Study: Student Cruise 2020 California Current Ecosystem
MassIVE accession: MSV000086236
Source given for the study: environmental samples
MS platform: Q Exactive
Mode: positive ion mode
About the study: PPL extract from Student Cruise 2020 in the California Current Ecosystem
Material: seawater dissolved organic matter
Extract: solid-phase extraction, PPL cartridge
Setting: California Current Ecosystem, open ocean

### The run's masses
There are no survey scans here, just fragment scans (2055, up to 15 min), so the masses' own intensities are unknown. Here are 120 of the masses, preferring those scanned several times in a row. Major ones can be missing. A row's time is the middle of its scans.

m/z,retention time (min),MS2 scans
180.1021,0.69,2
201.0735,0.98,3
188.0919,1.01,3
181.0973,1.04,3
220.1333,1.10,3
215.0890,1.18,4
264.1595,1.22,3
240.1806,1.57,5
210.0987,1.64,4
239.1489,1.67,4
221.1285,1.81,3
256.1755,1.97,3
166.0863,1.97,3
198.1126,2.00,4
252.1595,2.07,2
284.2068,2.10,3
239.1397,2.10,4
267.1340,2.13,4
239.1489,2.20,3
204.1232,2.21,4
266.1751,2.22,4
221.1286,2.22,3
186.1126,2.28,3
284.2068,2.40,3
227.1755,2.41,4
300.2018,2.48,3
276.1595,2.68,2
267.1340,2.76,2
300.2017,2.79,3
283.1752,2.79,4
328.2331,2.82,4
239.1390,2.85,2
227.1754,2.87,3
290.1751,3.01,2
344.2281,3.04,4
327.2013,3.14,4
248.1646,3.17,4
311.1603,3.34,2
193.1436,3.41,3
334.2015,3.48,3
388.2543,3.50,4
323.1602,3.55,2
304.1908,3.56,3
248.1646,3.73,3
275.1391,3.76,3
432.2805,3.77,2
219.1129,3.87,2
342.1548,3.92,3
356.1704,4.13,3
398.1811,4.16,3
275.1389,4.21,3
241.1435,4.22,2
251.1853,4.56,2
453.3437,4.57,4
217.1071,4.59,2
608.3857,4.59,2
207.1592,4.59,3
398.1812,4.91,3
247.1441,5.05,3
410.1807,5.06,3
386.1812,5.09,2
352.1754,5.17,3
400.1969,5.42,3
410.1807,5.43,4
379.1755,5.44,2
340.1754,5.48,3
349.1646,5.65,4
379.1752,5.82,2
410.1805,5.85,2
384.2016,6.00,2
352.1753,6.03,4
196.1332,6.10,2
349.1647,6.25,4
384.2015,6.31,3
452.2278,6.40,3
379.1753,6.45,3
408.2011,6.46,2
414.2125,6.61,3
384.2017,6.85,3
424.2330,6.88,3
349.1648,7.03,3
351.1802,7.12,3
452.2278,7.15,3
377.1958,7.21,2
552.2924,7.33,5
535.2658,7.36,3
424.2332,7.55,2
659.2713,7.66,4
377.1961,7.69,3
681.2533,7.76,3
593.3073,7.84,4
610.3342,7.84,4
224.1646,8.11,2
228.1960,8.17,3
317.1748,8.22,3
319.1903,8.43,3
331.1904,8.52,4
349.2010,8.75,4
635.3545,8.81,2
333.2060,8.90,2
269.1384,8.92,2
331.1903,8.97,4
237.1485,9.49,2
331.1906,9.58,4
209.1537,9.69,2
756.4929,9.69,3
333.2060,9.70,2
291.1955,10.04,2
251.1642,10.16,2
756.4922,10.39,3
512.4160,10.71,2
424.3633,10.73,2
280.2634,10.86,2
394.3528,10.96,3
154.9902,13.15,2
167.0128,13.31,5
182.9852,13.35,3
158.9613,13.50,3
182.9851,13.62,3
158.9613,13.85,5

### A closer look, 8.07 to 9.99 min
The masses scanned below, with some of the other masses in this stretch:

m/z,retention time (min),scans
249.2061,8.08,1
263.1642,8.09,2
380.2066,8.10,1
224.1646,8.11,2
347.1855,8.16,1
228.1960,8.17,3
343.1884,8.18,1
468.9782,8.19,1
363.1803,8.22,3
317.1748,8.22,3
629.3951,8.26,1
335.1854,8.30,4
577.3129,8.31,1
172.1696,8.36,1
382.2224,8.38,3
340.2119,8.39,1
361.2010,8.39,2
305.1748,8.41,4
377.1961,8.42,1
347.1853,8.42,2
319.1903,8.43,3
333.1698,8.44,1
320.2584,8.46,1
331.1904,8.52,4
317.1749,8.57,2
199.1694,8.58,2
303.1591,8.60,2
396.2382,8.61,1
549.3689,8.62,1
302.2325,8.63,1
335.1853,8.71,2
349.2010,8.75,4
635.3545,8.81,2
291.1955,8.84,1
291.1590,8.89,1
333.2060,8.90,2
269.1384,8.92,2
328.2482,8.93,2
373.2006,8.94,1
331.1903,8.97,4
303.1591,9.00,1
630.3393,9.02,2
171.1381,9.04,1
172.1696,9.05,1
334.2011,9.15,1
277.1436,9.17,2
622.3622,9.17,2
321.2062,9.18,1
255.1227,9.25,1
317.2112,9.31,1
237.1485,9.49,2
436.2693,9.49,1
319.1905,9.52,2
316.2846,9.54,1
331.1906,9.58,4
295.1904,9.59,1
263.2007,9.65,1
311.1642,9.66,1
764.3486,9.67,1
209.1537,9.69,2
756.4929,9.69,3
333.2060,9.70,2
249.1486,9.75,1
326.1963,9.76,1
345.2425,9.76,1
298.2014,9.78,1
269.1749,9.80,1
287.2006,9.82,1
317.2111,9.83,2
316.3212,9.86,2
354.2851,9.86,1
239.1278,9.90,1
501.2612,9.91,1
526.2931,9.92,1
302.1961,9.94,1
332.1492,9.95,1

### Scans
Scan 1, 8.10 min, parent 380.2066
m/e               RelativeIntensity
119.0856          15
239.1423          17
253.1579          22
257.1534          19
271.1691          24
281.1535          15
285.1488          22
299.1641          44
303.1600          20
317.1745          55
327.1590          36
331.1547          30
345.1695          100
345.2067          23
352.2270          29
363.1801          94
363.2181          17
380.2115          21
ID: C20H30NO6+; most likely C20H26O6 as [M+NH4]+. No structure assigned.

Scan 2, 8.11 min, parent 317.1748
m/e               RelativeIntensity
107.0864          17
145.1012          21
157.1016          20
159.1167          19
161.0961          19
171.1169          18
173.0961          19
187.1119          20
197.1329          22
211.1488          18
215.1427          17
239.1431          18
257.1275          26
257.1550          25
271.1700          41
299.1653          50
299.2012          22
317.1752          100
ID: C19H25O4+; most likely C19H24O4 as [M+H]+. No structure assigned. Estimated probability 0.74.
Assigned peaks: 317.1752 = precursor; 299.1653 = C19H23O3+; 271.1700 = C18H23O2+; 257.1550 = C17H21O2+; 239.1431 = C17H19O+; 211.1488 = C16H19+; 197.1329 = C15H17+; 187.1119 = C13H15O+; 173.0961 = C12H13O+; 171.1169 = C13H15+; 161.0961 = C11H13O+; 157.1016 = C12H13+; 107.0864 = C8H11+

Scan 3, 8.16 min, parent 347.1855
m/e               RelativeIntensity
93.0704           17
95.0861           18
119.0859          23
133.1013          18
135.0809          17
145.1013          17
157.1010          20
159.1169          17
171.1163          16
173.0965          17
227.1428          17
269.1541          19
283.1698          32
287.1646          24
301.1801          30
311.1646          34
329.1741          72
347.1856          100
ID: Composition C20H27O5+; not identified further. Estimated probability 1.00.
Assigned peaks: 347.1856 = precursor; 311.1646 = C20H23O3+; 301.1801 = C19H25O3+; 287.1646 = C18H23O3+; 283.1698 = C19H23O2+; 269.1541 = C18H21O2+; 227.1428 = C16H19O+; 173.0965 = C12H13O+; 157.1010 = C12H13+; 135.0809 = C9H11O+; 119.0859 = C9H11+; 95.0861 = C7H11+; 93.0704 = C7H9+

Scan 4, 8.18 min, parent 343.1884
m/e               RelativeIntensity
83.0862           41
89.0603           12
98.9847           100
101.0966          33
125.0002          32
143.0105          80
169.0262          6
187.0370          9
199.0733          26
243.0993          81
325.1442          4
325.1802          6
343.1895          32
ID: [M+H]+ of C14H31O7P; best candidate, uncertain: bis(2-butoxyethyl) 2-hydroxyethyl phosphate, CCCCOCCOP(=O)(OCCO)OCCOCCCC. Estimated probability 0.62. Likely class: Organic phosphoric acids and derivatives.
Assigned peaks: 343.1895 = precursor; 243.0993 = C8H20O6P+; 199.0733 = C6H16O5P+; 187.0370 = C4H12O6P+; 169.0262 = C4H10O5P+; 143.0105 = C2H8O5P+; 125.0002 = C2H6O4P+; 101.0966 = C6H13O+; 98.9847 = H4O4P+; 89.0603 = C4H9O2+; 83.0862 = C6H11+
Structure candidates for C14H31O7P [M+H]+, most likely first: 62% bis(2-butoxyethyl) 2-hydroxyethyl phosphate, CCCCOCCOP(=O)(OCCO)OCCOCCCC; 5% CCCCOCCOCCOP(=O)(O)OCCOCCCC (in silico); 33% not listed

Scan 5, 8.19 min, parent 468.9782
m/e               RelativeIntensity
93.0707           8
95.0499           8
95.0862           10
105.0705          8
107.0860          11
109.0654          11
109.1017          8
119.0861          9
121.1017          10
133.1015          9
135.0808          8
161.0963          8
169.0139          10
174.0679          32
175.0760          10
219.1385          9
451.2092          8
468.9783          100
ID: By mass alone: 135.0808 C9H11O+, 119.0861 C9H11+, 109.1017 C8H13+, 109.0654 C7H9O+, 107.0860 C8H11+, 105.0705 C8H9+, 95.0862 C7H11+, 95.0499 C6H7O+, 93.0707 C7H9+.

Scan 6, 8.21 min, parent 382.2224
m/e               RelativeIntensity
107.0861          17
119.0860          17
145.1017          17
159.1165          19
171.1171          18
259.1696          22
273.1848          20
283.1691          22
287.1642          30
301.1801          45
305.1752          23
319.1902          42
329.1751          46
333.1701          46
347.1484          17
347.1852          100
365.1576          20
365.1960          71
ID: C20H32NO6+; most likely C20H28O6 as [M+NH4]+. No structure assigned. Estimated probability 0.98.
Assigned peaks: 365.1960 = C20H29O6+; 333.1701 = C19H25O5+; 329.1751 = C20H25O4+; 305.1752 = C18H25O4+; 301.1801 = C19H25O3+; 287.1642 = C18H23O3+; 273.1848 = C18H25O2+; 259.1696 = C17H23O2+; 171.1171 = C13H15+; 119.0860 = C9H11+; 107.0861 = C8H11+

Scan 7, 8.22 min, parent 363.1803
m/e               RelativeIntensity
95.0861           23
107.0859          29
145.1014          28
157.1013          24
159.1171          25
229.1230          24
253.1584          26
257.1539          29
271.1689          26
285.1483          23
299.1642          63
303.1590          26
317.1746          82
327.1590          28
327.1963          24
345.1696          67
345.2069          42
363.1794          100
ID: C20H27O6+; most likely C20H26O6 as [M+H]+. No structure assigned. Estimated probability 0.92.
Assigned peaks: 363.1794 = precursor; 345.1696 = C20H25O5+; 327.1590 = C20H23O4+; 303.1590 = C18H23O4+; 299.1642 = C19H23O3+; 257.1539 = C17H21O2+; 229.1230 = C15H17O2+; 157.1013 = C12H13+; 107.0859 = C8H11+; 95.0861 = C7H11+

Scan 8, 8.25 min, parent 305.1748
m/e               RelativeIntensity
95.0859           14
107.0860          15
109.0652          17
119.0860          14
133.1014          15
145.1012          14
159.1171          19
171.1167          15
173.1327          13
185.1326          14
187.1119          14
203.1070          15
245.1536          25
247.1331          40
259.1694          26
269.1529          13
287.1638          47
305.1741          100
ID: Composition C18H25O4+; not identified further. Estimated probability 1.00.
Assigned peaks: 305.1741 = precursor; 259.1694 = C17H23O2+; 247.1331 = C15H19O3+; 245.1536 = C16H21O2+; 203.1070 = C13H15O2+; 187.1119 = C13H15O+; 185.1326 = C14H17+; 173.1327 = C13H17+; 171.1167 = C13H15+; 119.0860 = C9H11+; 109.0652 = C7H9O+; 107.0860 = C8H11+; 95.0859 = C7H11+

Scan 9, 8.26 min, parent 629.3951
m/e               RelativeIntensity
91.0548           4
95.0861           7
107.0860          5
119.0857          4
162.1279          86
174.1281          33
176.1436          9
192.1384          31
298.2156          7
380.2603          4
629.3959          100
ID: By mass alone: 174.1281 C12H16N+, 162.1279 C11H16N+, 107.0860 C8H11+, 95.0861 C7H11+. Ranked ion formulas (unconfirmed): C39H53N2O5+ 0.44.

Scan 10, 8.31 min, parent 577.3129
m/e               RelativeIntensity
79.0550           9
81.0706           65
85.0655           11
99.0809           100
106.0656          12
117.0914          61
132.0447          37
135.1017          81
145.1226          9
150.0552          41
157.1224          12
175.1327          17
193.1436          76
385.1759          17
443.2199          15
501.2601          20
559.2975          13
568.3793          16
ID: By mass alone: 157.1224 C9H17O2+, 145.1226 C8H17O2+, 135.1017 C6H15O3+, 117.0914 C6H13O2+, 106.0656 C7H8N+, 99.0809 C6H11O+, 85.0655 C5H9O+, 81.0706 C6H9+, 79.0550 C6H7+. Ranked ion formulas (unconfirmed): C30H45N2O9+ 0.13.

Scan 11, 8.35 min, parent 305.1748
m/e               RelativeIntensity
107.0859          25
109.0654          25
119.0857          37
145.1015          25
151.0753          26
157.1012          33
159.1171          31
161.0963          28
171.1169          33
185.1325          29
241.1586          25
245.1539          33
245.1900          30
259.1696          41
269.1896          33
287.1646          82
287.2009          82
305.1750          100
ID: Composition C18H25O4+; not identified further. Estimated probability 1.00.
Assigned peaks: 305.1750 = precursor; 287.1646 = C18H23O3+; 259.1696 = C17H23O2+; 245.1539 = C16H21O2+; 241.1586 = C17H21O+; 185.1325 = C14H17+; 171.1169 = C13H15+; 161.0963 = C11H13O+; 157.1012 = C12H13+; 151.0753 = C9H11O2+; 119.0857 = C9H11+; 109.0654 = C7H9O+; 107.0859 = C8H11+

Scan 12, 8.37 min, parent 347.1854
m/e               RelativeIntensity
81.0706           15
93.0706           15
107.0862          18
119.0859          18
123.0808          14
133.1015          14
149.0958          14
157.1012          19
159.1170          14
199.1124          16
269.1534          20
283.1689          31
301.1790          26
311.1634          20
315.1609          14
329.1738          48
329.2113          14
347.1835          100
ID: Losses from the precursor: CH4O to 315.1609. By mass alone: 157.1012 C12H13+, 119.0859 C9H11+, 107.0862 C8H11+, 93.0706 C7H9+, 81.0706 C6H9+.

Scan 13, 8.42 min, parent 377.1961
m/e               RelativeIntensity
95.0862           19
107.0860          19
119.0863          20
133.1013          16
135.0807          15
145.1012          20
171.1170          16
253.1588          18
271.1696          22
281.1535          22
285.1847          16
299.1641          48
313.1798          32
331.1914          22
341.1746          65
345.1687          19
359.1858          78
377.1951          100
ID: C21H29O6+; most likely C21H28O6 as [M+H]+. No structure assigned. Estimated probability 0.89. Likely class: Prenol lipids.
Assigned peaks: 377.1951 = precursor; 359.1858 = C21H27O5+; 341.1746 = C21H25O4+; 331.1914 = C20H27O4+; 313.1798 = C20H25O3+; 271.1696 = C18H23O2+; 253.1588 = C18H21O+; 171.1170 = C13H15+; 135.0807 = C9H11O+; 119.0863 = C9H11+; 107.0860 = C8H11+; 95.0862 = C7H11+

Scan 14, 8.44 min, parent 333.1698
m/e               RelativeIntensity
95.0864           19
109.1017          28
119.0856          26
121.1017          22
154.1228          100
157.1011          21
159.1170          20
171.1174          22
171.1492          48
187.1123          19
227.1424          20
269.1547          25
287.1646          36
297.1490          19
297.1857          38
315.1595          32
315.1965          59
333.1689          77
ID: Tentative composition C19H25O5+. Estimated probability 0.82.
Assigned peaks: 333.1689 = precursor; 315.1595 = C19H23O4+; 297.1490 = C19H21O3+; 287.1646 = C18H23O3+; 269.1547 = C18H21O2+; 187.1123 = C13H15O+; 171.1174 = C13H15+; 157.1011 = C12H13+; 119.0856 = C9H11+; 109.1017 = C8H13+; 95.0864 = C7H11+

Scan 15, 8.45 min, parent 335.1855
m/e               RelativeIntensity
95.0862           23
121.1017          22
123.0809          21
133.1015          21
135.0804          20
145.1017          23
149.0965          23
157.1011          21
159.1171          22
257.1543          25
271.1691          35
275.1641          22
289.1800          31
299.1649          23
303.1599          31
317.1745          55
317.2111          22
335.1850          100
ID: Composition C19H27O5+; not identified further. Estimated probability 1.00.
Assigned peaks: 335.1850 = precursor; 303.1599 = C18H23O4+; 299.1649 = C19H23O3+; 289.1800 = C18H25O3+; 275.1641 = C17H23O3+; 257.1543 = C17H21O2+; 157.1011 = C12H13+; 149.0965 = C10H13O+; 135.0804 = C9H11O+; 95.0862 = C7H11+

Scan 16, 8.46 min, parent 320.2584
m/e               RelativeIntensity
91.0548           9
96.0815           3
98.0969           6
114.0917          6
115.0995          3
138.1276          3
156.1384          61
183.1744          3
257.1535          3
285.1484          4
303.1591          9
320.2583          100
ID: C20H34NO2+; most likely C20H33NO2 as [M+H]+. No structure assigned. Estimated probability 0.86. Likely class: Benzene and substituted derivatives.
Assigned peaks: 320.2583 = precursor; 183.1744 = C12H23O+; 156.1384 = C9H18NO+; 138.1276 = C9H16N+; 114.0917 = C6H12NO+; 98.0969 = C6H12N+; 96.0815 = C6H10N+; 91.0548 = C7H7+

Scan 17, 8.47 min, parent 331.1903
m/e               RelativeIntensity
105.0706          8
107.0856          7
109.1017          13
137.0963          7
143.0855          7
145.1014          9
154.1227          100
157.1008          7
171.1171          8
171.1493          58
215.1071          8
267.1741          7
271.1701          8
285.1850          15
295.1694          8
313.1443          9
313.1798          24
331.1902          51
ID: Composition C20H27O4+; not identified further. Some main peaks are unassigned, so the spectrum may be mixed.

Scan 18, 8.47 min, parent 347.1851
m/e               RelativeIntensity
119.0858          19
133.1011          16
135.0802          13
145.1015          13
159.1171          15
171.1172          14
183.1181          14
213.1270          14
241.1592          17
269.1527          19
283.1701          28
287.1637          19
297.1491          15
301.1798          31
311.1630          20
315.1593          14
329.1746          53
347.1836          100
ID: Losses from the precursor: H2O to 329.1746, CH2O2 to 301.1798, C2H4O2 to 287.1637, CH2O2 + H2O to 283.1701. By mass alone: 171.1172 C13H15+, 119.0858 C9H11+.

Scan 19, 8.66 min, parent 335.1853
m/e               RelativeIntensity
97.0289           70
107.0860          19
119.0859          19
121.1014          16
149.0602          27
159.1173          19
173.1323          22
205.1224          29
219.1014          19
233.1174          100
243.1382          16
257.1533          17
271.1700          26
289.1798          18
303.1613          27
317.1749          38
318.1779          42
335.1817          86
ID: Losses from the precursor: H2O to 317.1749, CH2O2 to 289.1798, CH2O2 + H2O to 271.1700, C6H10O5 to 173.1323. By mass alone: 119.0859 C9H11+, 107.0860 C8H11+, 97.0289 C5H5O2+.

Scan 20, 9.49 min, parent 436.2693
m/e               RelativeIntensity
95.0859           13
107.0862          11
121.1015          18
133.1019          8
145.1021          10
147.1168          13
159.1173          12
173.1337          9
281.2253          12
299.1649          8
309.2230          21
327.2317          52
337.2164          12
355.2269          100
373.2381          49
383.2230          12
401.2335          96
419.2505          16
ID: Tentatively CC(C)C1=CC23CCC4C(C)(C(=O)O)CCCC4(C)C2CC1C(C(=O)O)C3C(=O)O or a related isomer (C24H34O6, [M+NH4]+). Estimated probability 0.50.
Assigned peaks: 401.2335 = C24H33O5+; 383.2230 = C24H31O4+; 373.2381 = C23H33O4+; 355.2269 = C23H31O3+; 337.2164 = C23H29O2+; 309.2230 = C22H29O+; 173.1337 = C13H17+; 147.1168 = C11H15+; 107.0862 = C8H11+; 95.0859 = C7H11+
Structure candidates for C24H34O6 [M+NH4]+, most likely first: 36% CC(C)C1=CC23CCC4C(C)(C(=O)O)CCCC4(C)C2CC1C(C(=O)O)C3C(=O)O; 6% CC(C)C1=CC23CCC4C(C)(C(=O)O)CCCC4(C)C2CC1C(OC=O)C3C(=O)O; 4% CC(C)C12C=C3C(CC4C(C)(C(=O)O)CCCC4(C)C3CC1)C(C(=O)O)C2C(=O)O; 54% not listed

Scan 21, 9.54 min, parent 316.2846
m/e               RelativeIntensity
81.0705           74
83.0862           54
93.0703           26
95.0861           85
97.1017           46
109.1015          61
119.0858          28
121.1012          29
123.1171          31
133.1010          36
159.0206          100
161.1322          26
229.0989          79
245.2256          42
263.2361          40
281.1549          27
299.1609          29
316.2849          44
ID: Composition C18H38NO3+; not identified further. Estimated probability 0.96.
Assigned peaks: 316.2849 = precursor; 161.1322 = C12H17+; 123.1171 = C9H15+; 119.0858 = C9H11+; 109.1015 = C8H13+; 97.1017 = C7H13+; 95.0861 = C7H11+; 93.0703 = C7H9+; 83.0862 = C6H11+; 81.0705 = C6H9+

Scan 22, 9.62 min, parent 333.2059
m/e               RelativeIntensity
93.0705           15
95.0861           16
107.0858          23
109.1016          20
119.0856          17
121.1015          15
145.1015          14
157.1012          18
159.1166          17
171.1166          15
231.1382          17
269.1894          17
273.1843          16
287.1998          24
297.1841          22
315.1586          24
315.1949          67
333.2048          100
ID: By mass alone: 157.1012 C12H13+, 119.0856 C9H11+, 109.1016 C8H13+, 107.0858 C8H11+, 95.0861 C7H11+, 93.0705 C7H9+.

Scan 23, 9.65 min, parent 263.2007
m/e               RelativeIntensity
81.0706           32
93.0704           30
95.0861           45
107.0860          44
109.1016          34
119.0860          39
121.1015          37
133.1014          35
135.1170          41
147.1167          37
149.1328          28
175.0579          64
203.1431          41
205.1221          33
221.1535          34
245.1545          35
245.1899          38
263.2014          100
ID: Composition C17H27O2+; not identified further. Estimated probability 1.00.
Assigned peaks: 263.2014 = precursor; 245.1899 = C17H25O+; 221.1535 = C14H21O2+; 205.1221 = C13H17O2+; 203.1431 = C14H19O+; 149.1328 = C11H17+; 147.1167 = C11H15+; 135.1170 = C10H15+; 119.0860 = C9H11+; 109.1016 = C8H13+; 107.0860 = C8H11+; 95.0861 = C7H11+; 93.0704 = C7H9+; 81.0706 = C6H9+

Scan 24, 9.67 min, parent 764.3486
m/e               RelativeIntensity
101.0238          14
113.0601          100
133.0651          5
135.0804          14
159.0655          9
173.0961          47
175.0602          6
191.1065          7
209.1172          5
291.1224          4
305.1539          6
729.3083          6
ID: C38H54NO15+; most likely C38H50O15 as [M+NH4]+. No structure assigned. Estimated probability 0.73.
Assigned peaks: 305.1539 = C21H21O2+; 209.1172 = C12H17O3+; 191.1065 = C12H15O2+; 175.0602 = C7H11O5+; 173.0961 = C12H13O+; 159.0655 = C7H11O4+; 135.0804 = C9H11O+; 133.0651 = C9H9O+; 113.0601 = C6H9O2+; 101.0238 = C4H5O3+

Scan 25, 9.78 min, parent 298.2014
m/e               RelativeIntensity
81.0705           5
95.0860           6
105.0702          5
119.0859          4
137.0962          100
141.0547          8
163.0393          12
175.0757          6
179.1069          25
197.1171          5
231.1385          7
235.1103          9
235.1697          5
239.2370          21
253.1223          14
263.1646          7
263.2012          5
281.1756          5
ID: C16H28NO4+; most likely C16H24O4 as [M+NH4]+. No structure assigned. Estimated probability 0.88.
Assigned peaks: 281.1756 = C16H25O4+; 263.1646 = C16H23O3+; 235.1697 = C15H23O2+; 231.1385 = C15H19O2+; 197.1171 = C11H17O3+; 179.1069 = C11H15O2+; 163.0393 = C9H7O3+; 141.0547 = C7H9O3+; 137.0962 = C9H13O+; 119.0859 = C9H11+; 105.0702 = C8H9+; 95.0860 = C7H11+; 81.0705 = C6H9+

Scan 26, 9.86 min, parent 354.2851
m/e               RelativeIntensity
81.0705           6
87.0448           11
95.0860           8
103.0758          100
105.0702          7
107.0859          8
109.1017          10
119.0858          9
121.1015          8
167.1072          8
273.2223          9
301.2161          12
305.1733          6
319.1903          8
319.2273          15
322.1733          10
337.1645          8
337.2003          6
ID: By mass alone: 119.0858 C9H11+, 109.1017 C8H13+, 107.0859 C8H11+, 105.0702 C8H9+, 103.0758 C5H11O2+, 95.0860 C7H11+, 87.0448 C4H7O2+, 81.0705 C6H9+.

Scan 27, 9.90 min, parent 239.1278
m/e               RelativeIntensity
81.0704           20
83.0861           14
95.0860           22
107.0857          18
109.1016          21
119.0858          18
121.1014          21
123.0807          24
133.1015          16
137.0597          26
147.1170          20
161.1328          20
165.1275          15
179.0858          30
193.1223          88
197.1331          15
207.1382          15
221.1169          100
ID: C13H19O4+; most likely C13H18O4 as [M+H]+. No structure assigned. A better scan would help confirm this. Estimated probability 0.90.
Assigned peaks: 193.1223 = C12H17O2+; 165.1275 = C11H17O+; 161.1328 = C12H17+; 147.1170 = C11H15+; 137.0597 = C8H9O2+; 119.0858 = C9H11+; 109.1016 = C8H13+; 107.0857 = C8H11+; 95.0860 = C7H11+; 83.0861 = C6H11+; 81.0704 = C6H9+

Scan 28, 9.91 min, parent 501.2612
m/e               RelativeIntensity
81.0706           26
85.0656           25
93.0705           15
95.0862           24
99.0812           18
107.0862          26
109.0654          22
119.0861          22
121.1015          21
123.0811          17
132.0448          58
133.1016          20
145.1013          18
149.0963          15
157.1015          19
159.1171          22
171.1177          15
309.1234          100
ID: By mass alone: 171.1177 C13H15+, 157.1015 C12H13+, 149.0963 C10H13O+, 119.0861 C9H11+, 109.0654 C7H9O+, 107.0862 C8H11+, 99.0812 C6H11O+, 95.0862 C7H11+, 93.0705 C7H9+, 85.0656 C5H9O+, 81.0706 C6H9+.

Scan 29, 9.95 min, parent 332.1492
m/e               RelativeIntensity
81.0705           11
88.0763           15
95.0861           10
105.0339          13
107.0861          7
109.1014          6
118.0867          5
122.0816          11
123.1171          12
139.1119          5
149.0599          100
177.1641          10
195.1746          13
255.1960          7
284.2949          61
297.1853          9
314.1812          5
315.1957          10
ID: C18H22NO5+; most likely C18H21NO5 as [M+H]+. No structure assigned. Estimated probability 0.74.
Assigned peaks: 149.0599 = C9H9O2+; 139.1119 = C9H15O+; 123.1171 = C9H15+; 122.0816 = C4H12NO3+; 118.0867 = C5H12NO2+; 109.1014 = C8H13+; 107.0861 = C8H11+; 105.0339 = C7H5O+; 95.0861 = C7H11+; 88.0763 = C4H10NO+; 81.0705 = C6H9+

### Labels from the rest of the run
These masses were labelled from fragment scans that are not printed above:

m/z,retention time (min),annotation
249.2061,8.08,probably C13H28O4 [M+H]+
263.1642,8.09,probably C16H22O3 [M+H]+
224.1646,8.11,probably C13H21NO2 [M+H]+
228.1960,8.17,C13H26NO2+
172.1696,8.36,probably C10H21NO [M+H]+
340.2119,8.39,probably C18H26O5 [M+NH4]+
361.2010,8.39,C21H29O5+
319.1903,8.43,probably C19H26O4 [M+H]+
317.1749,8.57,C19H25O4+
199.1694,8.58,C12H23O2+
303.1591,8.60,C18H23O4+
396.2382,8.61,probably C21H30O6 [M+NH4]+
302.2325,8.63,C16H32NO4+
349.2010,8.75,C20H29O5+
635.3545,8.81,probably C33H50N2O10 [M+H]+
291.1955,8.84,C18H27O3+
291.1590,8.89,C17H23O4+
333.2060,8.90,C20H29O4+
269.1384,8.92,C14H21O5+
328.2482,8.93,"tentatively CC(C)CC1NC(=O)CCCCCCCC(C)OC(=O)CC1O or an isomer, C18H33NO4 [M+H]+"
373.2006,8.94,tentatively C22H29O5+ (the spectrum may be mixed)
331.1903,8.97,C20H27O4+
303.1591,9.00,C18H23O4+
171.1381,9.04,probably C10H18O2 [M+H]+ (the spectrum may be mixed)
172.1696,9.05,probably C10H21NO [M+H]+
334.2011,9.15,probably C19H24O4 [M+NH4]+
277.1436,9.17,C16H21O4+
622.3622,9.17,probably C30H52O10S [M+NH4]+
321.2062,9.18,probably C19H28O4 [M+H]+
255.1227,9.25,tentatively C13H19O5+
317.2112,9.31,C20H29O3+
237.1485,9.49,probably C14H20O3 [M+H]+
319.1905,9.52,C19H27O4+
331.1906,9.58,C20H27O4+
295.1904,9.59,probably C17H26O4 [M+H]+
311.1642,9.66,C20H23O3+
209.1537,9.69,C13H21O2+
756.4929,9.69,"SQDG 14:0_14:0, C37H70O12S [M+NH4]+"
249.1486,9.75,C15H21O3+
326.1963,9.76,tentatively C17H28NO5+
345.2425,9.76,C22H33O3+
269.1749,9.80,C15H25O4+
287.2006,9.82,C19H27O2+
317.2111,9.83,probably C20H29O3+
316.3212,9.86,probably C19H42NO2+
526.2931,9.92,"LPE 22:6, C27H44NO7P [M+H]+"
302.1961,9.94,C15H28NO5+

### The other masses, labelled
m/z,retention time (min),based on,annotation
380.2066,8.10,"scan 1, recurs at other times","probably C20H26O6 [M+NH4]+ (perhaps background, or a peak's tail)"
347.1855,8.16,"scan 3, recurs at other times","C20H27O5+ (perhaps background, or a peak's tail)"
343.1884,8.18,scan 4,"tentatively bis(2-butoxyethyl) 2-hydroxyethyl phosphate, C14H31O7P [M+H]+, usually a lab contaminant"
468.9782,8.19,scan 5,unknown
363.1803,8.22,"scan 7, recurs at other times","probably C20H26O6 [M+H]+ (perhaps background, or a peak's tail)"
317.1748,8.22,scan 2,probably C19H24O4 [M+H]+
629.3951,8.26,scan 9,unknown
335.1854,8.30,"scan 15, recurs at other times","C19H27O5+ (perhaps background, or a peak's tail)"
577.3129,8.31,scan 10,unknown
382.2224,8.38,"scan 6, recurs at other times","probably C20H28O6 [M+NH4]+ (perhaps background, or a peak's tail)"
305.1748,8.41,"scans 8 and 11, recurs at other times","C18H25O4+ (perhaps background, or a peak's tail)"
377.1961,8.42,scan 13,probably C21H28O6 [M+H]+
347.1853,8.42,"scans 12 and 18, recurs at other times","unknown (perhaps background, or a peak's tail)"
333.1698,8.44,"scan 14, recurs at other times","tentatively C19H25O5+ (perhaps background, or a peak's tail)"
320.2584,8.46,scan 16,probably C20H33NO2 [M+H]+
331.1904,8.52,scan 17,probably C20H27O4+ (the spectrum may be mixed)
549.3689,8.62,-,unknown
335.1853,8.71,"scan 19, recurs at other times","unknown (perhaps background, or a peak's tail)"
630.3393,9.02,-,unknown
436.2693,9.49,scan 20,"tentatively CC(C)C1=CC23CCC4C(C)(C(=O)O)CCCC4(C)C2CC1C(C(=O)O)C3C(=O)O or an isomer, C24H34O6 [M+NH4]+"
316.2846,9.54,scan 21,C18H38NO3+
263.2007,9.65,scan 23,C17H27O2+
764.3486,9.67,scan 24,probably C38H50O15 [M+NH4]+
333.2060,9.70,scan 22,unknown
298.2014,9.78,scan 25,probably C16H24O4 [M+NH4]+
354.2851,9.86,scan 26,unknown
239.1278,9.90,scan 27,probably C13H18O4 [M+H]+
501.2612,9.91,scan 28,unknown
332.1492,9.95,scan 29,probably C18H21NO5 [M+H]+